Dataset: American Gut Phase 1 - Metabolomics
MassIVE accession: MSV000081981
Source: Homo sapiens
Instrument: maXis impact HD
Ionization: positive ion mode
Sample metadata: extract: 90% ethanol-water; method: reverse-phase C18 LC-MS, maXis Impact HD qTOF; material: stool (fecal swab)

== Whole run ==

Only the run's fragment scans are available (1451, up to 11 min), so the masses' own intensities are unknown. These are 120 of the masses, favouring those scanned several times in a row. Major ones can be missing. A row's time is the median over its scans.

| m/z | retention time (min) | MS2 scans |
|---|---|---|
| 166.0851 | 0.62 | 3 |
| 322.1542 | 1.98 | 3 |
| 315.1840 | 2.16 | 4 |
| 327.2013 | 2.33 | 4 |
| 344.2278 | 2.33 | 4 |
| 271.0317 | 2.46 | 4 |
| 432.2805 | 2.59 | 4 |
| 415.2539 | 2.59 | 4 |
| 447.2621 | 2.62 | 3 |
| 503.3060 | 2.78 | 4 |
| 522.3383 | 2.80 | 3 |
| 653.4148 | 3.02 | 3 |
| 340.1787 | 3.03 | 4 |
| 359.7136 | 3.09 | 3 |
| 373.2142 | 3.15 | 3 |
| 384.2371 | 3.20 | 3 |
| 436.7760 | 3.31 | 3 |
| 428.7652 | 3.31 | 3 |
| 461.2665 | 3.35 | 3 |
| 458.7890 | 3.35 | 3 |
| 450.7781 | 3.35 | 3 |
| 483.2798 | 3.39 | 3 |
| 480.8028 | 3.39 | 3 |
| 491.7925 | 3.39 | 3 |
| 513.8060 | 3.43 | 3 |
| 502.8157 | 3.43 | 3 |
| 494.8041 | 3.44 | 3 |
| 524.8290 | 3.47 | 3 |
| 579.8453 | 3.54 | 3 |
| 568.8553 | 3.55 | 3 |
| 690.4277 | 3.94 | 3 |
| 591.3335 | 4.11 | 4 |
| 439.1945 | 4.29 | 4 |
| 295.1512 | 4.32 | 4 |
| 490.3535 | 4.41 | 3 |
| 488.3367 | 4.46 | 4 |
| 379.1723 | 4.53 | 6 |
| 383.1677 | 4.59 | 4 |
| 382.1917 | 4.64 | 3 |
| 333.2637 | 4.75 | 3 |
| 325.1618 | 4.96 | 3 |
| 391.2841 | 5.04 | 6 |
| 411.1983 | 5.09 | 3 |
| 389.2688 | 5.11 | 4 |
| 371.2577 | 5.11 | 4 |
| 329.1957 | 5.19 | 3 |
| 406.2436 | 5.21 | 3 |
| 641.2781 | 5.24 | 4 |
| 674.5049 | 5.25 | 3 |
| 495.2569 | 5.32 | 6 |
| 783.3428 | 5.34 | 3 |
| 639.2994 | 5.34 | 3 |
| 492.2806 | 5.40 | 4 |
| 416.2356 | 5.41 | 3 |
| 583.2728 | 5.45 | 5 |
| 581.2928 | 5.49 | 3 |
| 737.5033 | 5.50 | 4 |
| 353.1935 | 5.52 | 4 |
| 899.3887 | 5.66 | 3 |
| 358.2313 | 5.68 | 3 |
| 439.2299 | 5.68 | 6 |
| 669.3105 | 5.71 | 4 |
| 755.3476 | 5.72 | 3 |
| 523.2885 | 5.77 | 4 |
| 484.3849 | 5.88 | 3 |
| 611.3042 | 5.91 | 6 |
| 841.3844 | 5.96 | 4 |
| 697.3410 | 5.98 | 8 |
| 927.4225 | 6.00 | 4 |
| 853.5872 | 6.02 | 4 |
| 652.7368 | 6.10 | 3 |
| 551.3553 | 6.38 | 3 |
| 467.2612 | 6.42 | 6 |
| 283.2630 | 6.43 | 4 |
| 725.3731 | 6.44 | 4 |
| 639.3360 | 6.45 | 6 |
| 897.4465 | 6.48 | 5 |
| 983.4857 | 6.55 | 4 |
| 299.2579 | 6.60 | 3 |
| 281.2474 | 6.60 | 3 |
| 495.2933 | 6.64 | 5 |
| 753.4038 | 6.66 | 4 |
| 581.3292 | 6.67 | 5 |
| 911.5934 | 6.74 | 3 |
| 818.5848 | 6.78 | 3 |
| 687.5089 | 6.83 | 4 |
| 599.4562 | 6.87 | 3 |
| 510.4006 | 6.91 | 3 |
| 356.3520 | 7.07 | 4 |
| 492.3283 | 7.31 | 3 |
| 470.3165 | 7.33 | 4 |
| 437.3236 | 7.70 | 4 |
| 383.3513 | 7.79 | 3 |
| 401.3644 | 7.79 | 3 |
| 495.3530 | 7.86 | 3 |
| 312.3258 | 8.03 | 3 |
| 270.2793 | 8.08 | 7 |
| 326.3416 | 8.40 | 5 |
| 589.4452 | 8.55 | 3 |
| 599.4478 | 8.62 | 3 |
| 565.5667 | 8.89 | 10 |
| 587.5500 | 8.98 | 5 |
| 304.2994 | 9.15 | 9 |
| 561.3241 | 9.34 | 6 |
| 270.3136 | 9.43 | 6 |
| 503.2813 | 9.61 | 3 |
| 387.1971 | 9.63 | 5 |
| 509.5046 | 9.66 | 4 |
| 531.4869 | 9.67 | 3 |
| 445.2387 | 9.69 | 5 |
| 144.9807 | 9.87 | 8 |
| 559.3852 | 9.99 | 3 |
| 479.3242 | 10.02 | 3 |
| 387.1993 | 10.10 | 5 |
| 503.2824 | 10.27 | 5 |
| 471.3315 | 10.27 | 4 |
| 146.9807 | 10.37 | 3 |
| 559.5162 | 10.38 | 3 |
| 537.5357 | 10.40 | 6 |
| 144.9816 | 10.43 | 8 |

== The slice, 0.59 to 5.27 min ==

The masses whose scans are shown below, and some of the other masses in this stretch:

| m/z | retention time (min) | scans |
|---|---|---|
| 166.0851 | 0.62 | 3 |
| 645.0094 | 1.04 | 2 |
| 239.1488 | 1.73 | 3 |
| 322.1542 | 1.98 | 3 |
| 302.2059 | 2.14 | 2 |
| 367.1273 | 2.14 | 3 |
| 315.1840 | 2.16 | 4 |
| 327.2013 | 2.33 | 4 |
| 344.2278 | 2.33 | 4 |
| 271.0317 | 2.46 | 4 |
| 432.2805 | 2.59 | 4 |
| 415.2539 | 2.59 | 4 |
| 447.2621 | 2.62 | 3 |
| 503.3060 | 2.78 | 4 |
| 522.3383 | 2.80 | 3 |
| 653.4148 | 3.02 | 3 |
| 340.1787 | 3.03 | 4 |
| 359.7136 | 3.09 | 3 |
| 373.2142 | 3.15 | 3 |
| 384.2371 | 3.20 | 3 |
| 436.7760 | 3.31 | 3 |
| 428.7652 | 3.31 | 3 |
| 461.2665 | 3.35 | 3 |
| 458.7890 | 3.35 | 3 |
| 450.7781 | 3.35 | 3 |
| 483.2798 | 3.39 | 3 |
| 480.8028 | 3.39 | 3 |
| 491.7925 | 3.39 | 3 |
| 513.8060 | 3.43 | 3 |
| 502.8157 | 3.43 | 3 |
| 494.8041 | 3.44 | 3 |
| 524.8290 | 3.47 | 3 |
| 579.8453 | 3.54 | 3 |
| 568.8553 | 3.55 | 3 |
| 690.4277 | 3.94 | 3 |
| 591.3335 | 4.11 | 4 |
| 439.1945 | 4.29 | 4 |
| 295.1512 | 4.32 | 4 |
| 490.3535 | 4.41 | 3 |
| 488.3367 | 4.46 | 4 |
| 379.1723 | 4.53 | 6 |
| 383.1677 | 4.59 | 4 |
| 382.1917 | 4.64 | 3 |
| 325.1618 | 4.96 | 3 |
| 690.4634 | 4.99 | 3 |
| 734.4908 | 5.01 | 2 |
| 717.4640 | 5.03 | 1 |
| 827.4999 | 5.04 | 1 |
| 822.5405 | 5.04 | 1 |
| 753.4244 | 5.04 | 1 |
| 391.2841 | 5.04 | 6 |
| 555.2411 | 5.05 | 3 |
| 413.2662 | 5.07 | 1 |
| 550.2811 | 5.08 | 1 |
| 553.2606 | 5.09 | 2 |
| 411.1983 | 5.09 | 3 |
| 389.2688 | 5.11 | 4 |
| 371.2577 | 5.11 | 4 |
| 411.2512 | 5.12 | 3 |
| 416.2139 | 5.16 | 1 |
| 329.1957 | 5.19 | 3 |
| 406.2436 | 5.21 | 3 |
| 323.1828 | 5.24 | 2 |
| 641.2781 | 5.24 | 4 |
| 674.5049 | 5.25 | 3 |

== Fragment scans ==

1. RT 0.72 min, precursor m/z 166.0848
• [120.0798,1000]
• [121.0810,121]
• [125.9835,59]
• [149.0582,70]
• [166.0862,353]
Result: Best ion formula, uncertain: C7H13NNaO2+. A better scan would help confirm this.

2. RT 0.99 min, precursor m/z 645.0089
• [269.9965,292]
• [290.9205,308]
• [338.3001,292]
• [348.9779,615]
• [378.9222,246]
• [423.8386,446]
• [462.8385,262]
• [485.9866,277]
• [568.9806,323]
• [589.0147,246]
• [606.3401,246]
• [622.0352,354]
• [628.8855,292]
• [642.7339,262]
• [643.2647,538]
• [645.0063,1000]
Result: Reads as inorganic or metal-containing ion.

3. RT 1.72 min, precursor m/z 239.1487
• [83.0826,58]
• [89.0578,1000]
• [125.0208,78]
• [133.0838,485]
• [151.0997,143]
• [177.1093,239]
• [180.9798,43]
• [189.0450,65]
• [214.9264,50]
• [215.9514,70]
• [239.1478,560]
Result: The ion is C10H23O6+. A better scan would help confirm this. Much of the strong signal is not assigned to this ion.

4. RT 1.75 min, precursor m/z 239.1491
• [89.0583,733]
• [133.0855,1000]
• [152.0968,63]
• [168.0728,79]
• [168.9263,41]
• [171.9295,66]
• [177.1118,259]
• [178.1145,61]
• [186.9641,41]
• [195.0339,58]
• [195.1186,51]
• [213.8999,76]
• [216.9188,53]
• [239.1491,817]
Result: [M+H]+ of C10H22O6, probably pentaethylene glycol, OCCOCCOCCOCCOCCO. Likely class: Organooxygen compounds. A better scan would help confirm this.
Ranked candidates for C10H22O6 [M+H]+:
pentaethylene glycol, OCCOCCOCCOCCOCCO 0.86
other 0.14
Peaks:
239.1491 precursor
177.1118 C8H17O4+ (*CCOCCOCCOCCO)
133.0855 C6H13O3+ (*CCOCCOCCO)

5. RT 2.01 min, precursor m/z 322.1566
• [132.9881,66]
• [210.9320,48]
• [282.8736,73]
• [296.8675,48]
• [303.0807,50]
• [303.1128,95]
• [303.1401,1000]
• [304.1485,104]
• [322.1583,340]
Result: Best ion formula, uncertain: C19H20N3O2+. A better scan would help confirm this.

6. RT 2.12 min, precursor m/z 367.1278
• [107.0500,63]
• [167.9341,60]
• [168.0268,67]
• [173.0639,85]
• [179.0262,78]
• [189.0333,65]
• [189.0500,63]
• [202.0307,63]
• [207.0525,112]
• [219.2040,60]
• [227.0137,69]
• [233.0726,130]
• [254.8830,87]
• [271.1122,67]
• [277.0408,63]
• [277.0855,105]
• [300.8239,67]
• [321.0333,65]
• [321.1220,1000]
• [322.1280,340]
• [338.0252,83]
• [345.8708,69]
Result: Best ion formula, uncertain: C20H19N2O5+. A better scan would help confirm this.
Peaks:
321.1220 C19H17N2O3+ (loss of CH2O2)
277.0855 C18H13O3+ (loss of C2H6N2O2)
207.0525 C10H9NO4+•
189.0500 C6H9N2O5+

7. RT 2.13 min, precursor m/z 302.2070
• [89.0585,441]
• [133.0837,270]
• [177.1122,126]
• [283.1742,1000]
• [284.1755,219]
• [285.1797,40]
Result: Probably not a sample metabolite as such: magnesium adduct ion, MgC16H31O2Na+.

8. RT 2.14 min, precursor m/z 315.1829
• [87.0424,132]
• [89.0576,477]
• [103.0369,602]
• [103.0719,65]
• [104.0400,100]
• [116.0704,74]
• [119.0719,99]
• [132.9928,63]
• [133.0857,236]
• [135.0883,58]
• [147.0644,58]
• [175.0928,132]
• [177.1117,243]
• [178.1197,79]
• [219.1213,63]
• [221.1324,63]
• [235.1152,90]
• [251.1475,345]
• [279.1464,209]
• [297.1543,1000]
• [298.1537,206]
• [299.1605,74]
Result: Probably not a sample metabolite as such: magnesium adduct ion, MgC15H31O3S+.

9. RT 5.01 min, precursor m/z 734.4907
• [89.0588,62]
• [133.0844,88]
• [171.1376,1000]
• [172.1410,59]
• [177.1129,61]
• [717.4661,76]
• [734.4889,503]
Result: [M+NH4]+ of C34H68O15, probably CCCCCCCC(=O)OCCOCCOCCOCCOCCOCCOCCOCCOCCOCCOCCOCCOCCO.
Ranked candidates for C34H68O15 [M+NH4]+:
CCCCCCCC(=O)OCCOCCOCCOCCOCCOCCOCCOCCOCCOCCOCCOCCOCCO 0.74
CCCCC(CC)C(=O)OCCOCCOCCOCCOCCOCCOCCOCCOCCOCCOCCOCCOCCO 0.04
other 0.22
Peaks:
734.4889 precursor
717.4661 C34H69O15+ (loss of NH3)
171.1376 C10H19O2+ (*CCOC(=O)CCCCCCC)
89.0588 C4H9O2+ (*CCOCCO)

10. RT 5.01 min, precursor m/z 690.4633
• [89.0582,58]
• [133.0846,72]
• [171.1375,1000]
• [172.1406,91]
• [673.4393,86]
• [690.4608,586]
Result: [M+NH4]+ of C32H64O14, probably CCCCCCCC(=O)OCCOCCOCCOCCOCCOCCOCCOCCOCCOCCOCCOCCO. Likely class: Fatty Acyls.
Ranked candidates for C32H64O14 [M+NH4]+:
CCCCCCCC(=O)OCCOCCOCCOCCOCCOCCOCCOCCOCCOCCOCCOCCO 0.78
other 0.22
Peaks:
690.4608 precursor
673.4393 C32H65O14+ (loss of NH3)
171.1375 C10H19O2+ (*CCOC(=O)CCCCCCC)

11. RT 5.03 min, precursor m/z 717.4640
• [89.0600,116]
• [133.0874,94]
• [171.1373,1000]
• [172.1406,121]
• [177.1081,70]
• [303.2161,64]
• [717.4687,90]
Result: Comes out with scan 9, and together they fit one molecule, C34H68O15, as [M+NH4]+ there and [M+H]+ here. So this ion is probably C34H69O15+.
Ranked candidates for C34H68O15 [M+H]+:
CCCCC(CC)C(=O)OCCOCCOCCOCCOCCOCCOCCOCCOCCOCCOCCOCCOCCO 0.10
CCCCCCCC(=O)OCCOCCOCCOCCOCCOCCOCCOCCOCCOCCOCCOCCOCCO 0.09
other 0.81
Peaks:
717.4687 precursor
303.2161 C16H31O5+
171.1373 C10H19O2+
89.0600 C4H9O2+

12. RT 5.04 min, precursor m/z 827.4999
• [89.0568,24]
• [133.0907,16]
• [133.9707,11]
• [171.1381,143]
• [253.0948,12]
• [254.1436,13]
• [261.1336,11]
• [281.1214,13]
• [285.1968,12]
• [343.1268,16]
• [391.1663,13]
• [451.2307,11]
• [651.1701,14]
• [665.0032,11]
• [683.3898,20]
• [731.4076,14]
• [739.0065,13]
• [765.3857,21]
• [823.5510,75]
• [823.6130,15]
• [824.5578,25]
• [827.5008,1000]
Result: Best ion formula, uncertain: C38H76NaO17+. This ion alone may not settle the call.

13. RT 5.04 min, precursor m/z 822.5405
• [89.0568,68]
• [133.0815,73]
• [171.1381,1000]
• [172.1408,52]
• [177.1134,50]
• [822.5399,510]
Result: Best ion formula, uncertain: C38H80NO17+. This ion alone may not settle the call.
Peaks:
822.5399 precursor
171.1381 C10H19O2+

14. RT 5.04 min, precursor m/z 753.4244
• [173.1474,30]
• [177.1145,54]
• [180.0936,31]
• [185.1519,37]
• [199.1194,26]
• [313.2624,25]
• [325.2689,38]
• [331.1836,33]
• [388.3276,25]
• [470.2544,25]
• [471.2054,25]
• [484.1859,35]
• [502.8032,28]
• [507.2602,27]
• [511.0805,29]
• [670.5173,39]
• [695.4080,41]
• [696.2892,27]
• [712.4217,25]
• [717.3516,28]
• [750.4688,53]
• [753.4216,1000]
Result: The ion is C34H66NaO16+. This ion alone may not settle the call.

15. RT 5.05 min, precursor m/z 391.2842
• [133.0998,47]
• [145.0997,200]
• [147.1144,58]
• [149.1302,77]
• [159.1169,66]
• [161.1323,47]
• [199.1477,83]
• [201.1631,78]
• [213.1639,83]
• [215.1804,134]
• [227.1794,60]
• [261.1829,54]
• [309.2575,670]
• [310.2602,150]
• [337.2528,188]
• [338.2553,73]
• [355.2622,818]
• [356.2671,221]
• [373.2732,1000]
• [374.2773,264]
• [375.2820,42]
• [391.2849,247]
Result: Tentative: 12-Ketolithocholic acid (C24H38O4, [M+H]+), CC(CCC(=O)O)C1CCC2C3CCC4CC(O)CCC4(C)C3CC(=O)C12C, or a close isomer.
Peaks:
391.2849 precursor
373.2732 C24H37O3+ (loss of H2O)
355.2622 C24H35O2+ (loss of 2 H2O)
337.2528 C24H33O+ (loss of 3 H2O)
309.2575 C23H33+
261.1829 C17H25O2+
227.1794 C17H23+
213.1639 C16H21+
201.1631 C15H21+
199.1477 C15H19+
161.1323 C12H17+

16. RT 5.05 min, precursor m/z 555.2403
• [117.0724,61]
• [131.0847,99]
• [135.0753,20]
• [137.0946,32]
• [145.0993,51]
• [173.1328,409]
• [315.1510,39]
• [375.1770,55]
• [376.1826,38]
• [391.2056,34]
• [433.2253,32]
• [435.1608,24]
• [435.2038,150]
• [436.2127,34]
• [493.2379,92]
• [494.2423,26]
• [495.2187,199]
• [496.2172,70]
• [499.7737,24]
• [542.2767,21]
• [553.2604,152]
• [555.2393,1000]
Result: Best ion formula, uncertain: C25H40NaO12+. A better scan would help confirm this.
Peaks:
555.2393 precursor
495.2187 C23H36NaO10+ (loss of C2H4O2)
493.2379 C24H38NaO9+ (loss of CH2O3)
435.1608 C20H28NaO9+
433.2253 C17H37O12+
375.1770 C19H28NaO6+
173.1328 C13H17+
131.0847 C10H11+

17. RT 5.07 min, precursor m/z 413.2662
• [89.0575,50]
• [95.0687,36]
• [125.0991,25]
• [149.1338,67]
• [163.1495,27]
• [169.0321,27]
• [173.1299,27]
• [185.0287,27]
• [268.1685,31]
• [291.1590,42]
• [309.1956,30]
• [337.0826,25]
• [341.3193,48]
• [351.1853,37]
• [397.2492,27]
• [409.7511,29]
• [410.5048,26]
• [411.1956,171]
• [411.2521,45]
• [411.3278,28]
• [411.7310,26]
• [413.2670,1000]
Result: Elutes with scan 15, and the two masses fit one molecule, C24H38O4, as [M+H]+ there and [M+Na]+ here. So this ion is probably C24H38NaO4+.

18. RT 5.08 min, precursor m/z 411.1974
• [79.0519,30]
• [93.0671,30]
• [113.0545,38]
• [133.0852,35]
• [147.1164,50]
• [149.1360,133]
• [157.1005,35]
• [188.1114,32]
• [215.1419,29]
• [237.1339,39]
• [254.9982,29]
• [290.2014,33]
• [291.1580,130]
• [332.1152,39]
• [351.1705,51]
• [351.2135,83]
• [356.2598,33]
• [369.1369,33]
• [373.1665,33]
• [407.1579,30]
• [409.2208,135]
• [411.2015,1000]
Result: Fragments with one fitting formula: 157.1005 C12H13+, 147.1164 C11H15+.

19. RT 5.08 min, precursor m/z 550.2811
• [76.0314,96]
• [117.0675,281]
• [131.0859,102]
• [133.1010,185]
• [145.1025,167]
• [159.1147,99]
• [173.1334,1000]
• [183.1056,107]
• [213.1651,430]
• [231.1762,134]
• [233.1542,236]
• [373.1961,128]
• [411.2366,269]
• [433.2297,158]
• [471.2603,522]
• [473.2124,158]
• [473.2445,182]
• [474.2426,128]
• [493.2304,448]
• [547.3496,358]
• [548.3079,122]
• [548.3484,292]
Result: Fragments with one fitting formula: 133.1010 C10H13+, 131.0859 C10H11+.

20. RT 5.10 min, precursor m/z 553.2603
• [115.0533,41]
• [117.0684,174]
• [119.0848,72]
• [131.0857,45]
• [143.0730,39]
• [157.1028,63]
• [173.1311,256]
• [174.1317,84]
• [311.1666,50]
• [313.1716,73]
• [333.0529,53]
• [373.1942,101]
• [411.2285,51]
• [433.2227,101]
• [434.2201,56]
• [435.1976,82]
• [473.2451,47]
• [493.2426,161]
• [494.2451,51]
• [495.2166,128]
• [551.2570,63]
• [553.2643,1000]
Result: Best ion formula, uncertain: C26H42NaO11+. A better scan would help confirm this.

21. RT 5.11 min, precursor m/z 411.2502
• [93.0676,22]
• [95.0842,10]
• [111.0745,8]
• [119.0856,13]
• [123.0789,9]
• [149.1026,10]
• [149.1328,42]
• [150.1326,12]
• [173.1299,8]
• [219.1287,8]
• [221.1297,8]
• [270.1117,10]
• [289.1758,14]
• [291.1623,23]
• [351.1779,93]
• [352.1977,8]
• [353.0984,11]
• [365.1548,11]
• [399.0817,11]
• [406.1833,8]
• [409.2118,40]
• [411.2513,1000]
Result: Best ion formula, uncertain: C24H36NaO4+. A better scan would help confirm this.

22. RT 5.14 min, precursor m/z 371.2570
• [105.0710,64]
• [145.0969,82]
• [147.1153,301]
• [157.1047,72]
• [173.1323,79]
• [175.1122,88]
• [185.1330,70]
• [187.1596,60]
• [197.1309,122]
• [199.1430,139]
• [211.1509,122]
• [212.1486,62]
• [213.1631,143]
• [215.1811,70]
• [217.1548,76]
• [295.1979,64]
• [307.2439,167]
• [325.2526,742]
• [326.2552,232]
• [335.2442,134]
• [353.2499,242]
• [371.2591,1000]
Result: The ion is C24H35O3+. A better scan would help confirm this.

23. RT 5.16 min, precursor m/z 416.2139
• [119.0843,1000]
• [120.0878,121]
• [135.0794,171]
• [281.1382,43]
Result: Best ion formula, uncertain: C17H30N5O7+. This spectrum alone may not be enough to confirm it.

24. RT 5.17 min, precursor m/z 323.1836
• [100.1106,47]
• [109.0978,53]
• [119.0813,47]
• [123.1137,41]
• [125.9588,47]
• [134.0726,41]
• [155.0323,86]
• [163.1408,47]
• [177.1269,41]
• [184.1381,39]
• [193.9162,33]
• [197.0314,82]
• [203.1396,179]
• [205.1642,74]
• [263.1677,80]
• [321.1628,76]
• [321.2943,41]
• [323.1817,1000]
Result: Best ion formula, uncertain: C16H28NaO5+. A better scan would help confirm this.

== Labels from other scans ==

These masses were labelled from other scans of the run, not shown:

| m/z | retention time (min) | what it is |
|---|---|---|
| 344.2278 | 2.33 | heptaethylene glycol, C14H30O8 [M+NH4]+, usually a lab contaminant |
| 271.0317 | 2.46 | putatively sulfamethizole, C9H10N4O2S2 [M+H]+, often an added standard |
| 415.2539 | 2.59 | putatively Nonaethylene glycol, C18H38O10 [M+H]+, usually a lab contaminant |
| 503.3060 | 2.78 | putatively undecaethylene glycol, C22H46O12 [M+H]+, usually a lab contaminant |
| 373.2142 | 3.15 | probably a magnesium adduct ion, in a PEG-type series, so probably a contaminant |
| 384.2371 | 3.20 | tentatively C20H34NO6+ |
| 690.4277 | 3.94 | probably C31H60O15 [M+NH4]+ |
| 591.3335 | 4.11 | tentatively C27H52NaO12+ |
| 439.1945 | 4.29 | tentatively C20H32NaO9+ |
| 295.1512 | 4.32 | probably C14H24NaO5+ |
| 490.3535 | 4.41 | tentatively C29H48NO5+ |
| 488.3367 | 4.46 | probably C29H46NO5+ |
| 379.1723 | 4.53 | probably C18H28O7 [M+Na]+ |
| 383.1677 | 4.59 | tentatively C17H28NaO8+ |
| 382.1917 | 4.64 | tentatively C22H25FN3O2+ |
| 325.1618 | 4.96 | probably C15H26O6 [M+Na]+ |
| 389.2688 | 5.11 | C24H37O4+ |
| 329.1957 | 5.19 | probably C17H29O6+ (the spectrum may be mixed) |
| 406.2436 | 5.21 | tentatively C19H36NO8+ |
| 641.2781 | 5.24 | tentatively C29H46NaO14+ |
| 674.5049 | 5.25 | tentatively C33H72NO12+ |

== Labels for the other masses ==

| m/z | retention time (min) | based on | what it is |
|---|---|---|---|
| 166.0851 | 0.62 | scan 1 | tentatively C7H13NNaO2+ |
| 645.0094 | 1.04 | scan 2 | probably an inorganic or metal-containing ion |
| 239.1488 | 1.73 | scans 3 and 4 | likely pentaethylene glycol, C10H22O6 [M+H]+, usually a lab contaminant |
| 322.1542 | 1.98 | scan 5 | tentatively C19H20N3O2+ |
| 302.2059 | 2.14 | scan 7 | probably a magnesium adduct ion |
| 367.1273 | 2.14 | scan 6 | tentatively C20H19N2O5+ |
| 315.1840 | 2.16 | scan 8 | probably a magnesium adduct ion |
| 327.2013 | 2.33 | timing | probably [M+H]+ of the molecule that gives 344.2278 (heptaethylene glycol), usually a lab contaminant |
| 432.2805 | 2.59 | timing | probably [M+NH4]+ of the molecule that gives 415.2539 (putatively Nonaethylene glycol), usually a lab contaminant |
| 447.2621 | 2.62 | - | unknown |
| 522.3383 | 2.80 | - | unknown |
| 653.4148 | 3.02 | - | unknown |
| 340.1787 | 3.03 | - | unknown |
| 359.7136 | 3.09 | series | probably a PEG-type polymer or detergent, one of a series 44.026 Da apart in neutral mass |
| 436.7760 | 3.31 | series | probably a PEG-type polymer or detergent, one of a series 44.026 Da apart in neutral mass |
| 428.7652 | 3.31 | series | probably a PEG-type polymer or detergent, one of a series 44.026 Da apart in neutral mass |
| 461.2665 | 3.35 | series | probably a PEG-type polymer or detergent, one of a series 44.026 Da apart in neutral mass |
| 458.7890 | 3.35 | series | probably a PEG-type polymer or detergent, one of a series 44.026 Da apart in neutral mass |
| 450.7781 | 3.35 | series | probably a PEG-type polymer or detergent, one of a series 44.026 Da apart in neutral mass |
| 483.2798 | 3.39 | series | probably a PEG-type polymer or detergent, one of a series 44.026 Da apart in neutral mass |
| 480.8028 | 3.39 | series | probably a PEG-type polymer or detergent, one of a series 44.026 Da apart in neutral mass |
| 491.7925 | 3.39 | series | probably a PEG-type polymer or detergent, one of a series 44.026 Da apart in neutral mass |
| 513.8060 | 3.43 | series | probably a PEG-type polymer or detergent, one of a series 44.026 Da apart in neutral mass |
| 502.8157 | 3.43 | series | probably a PEG-type polymer or detergent, one of a series 44.026 Da apart in neutral mass |
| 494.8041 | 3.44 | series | probably a PEG-type polymer or detergent, one of a series 44.026 Da apart in neutral mass |
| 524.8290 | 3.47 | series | probably a PEG-type polymer or detergent, one of a series 44.026 Da apart in neutral mass |
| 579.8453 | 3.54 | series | probably a PEG-type polymer or detergent, one of a series 44.026 Da apart in neutral mass |
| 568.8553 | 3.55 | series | probably a PEG-type polymer or detergent, one of a series 44.026 Da apart in neutral mass |
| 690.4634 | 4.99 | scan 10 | likely CCCCCCCC(=O)OCCOCCOCCOCCOCCOCCOCCOCCOCCOCCOCCOCCO, C32H64O14 [M+NH4]+, usually a lab contaminant |
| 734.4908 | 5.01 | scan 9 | likely CCCCCCCC(=O)OCCOCCOCCOCCOCCOCCOCCOCCOCCOCCOCCOCCOCCO, C34H68O15 [M+NH4]+, usually a lab contaminant |
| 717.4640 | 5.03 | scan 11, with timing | probably [M+H]+ of the molecule that gives 734.4908 (C34H68O15), usually a lab contaminant |
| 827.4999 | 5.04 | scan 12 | tentatively C38H76NaO17+ |
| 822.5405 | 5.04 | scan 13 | tentatively C38H80NO17+ |
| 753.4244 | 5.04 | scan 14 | probably C34H66NaO16+ |
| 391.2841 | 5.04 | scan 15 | tentatively 12-Ketolithocholic acid or an isomer, C24H38O4 [M+H]+ |
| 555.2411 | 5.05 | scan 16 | tentatively C25H40NaO12+ |
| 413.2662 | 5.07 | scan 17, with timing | probably [M+Na]+ of the molecule that gives 391.2841 (tentatively 12-Ketolithocholic acid or an isomer) |
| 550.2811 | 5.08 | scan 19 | unknown |
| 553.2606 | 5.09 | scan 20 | tentatively C26H42NaO11+ |
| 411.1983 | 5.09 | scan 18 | unknown |
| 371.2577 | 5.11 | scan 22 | probably C24H35O3+ |
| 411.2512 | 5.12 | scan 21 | tentatively C24H36NaO4+ |
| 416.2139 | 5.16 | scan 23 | tentatively C17H30N5O7+ |
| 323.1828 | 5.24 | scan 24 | tentatively C16H28NaO5+ |

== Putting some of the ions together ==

- At 2.33 min, 2 masses probably come from one molecule, heptaethylene glycol (C14H30O8), usually a lab contaminant: 344.2278 [M+NH4]+ and 327.2013 [M+H]+.
- At 2.59 min, 2 masses probably come from one molecule, putatively Nonaethylene glycol (C18H38O10), usually a lab contaminant: 415.2539 [M+H]+ and 432.2805 [M+NH4]+.
- At 5.01 min, 2 masses probably come from one molecule, likely CCCCCCCC(=O)OCCOCCOCCOCCOCCOCCOCCOCCOCCOCCOCCOCCOCCO (C34H68O15), usually a lab contaminant: 734.4908 [M+NH4]+ and 717.4640 [M+H]+.
- At 5.04 min, 2 masses probably come from one molecule, tentatively 12-Ketolithocholic acid or an isomer (C24H38O4): 391.2841 [M+H]+ and 413.2662 [M+Na]+.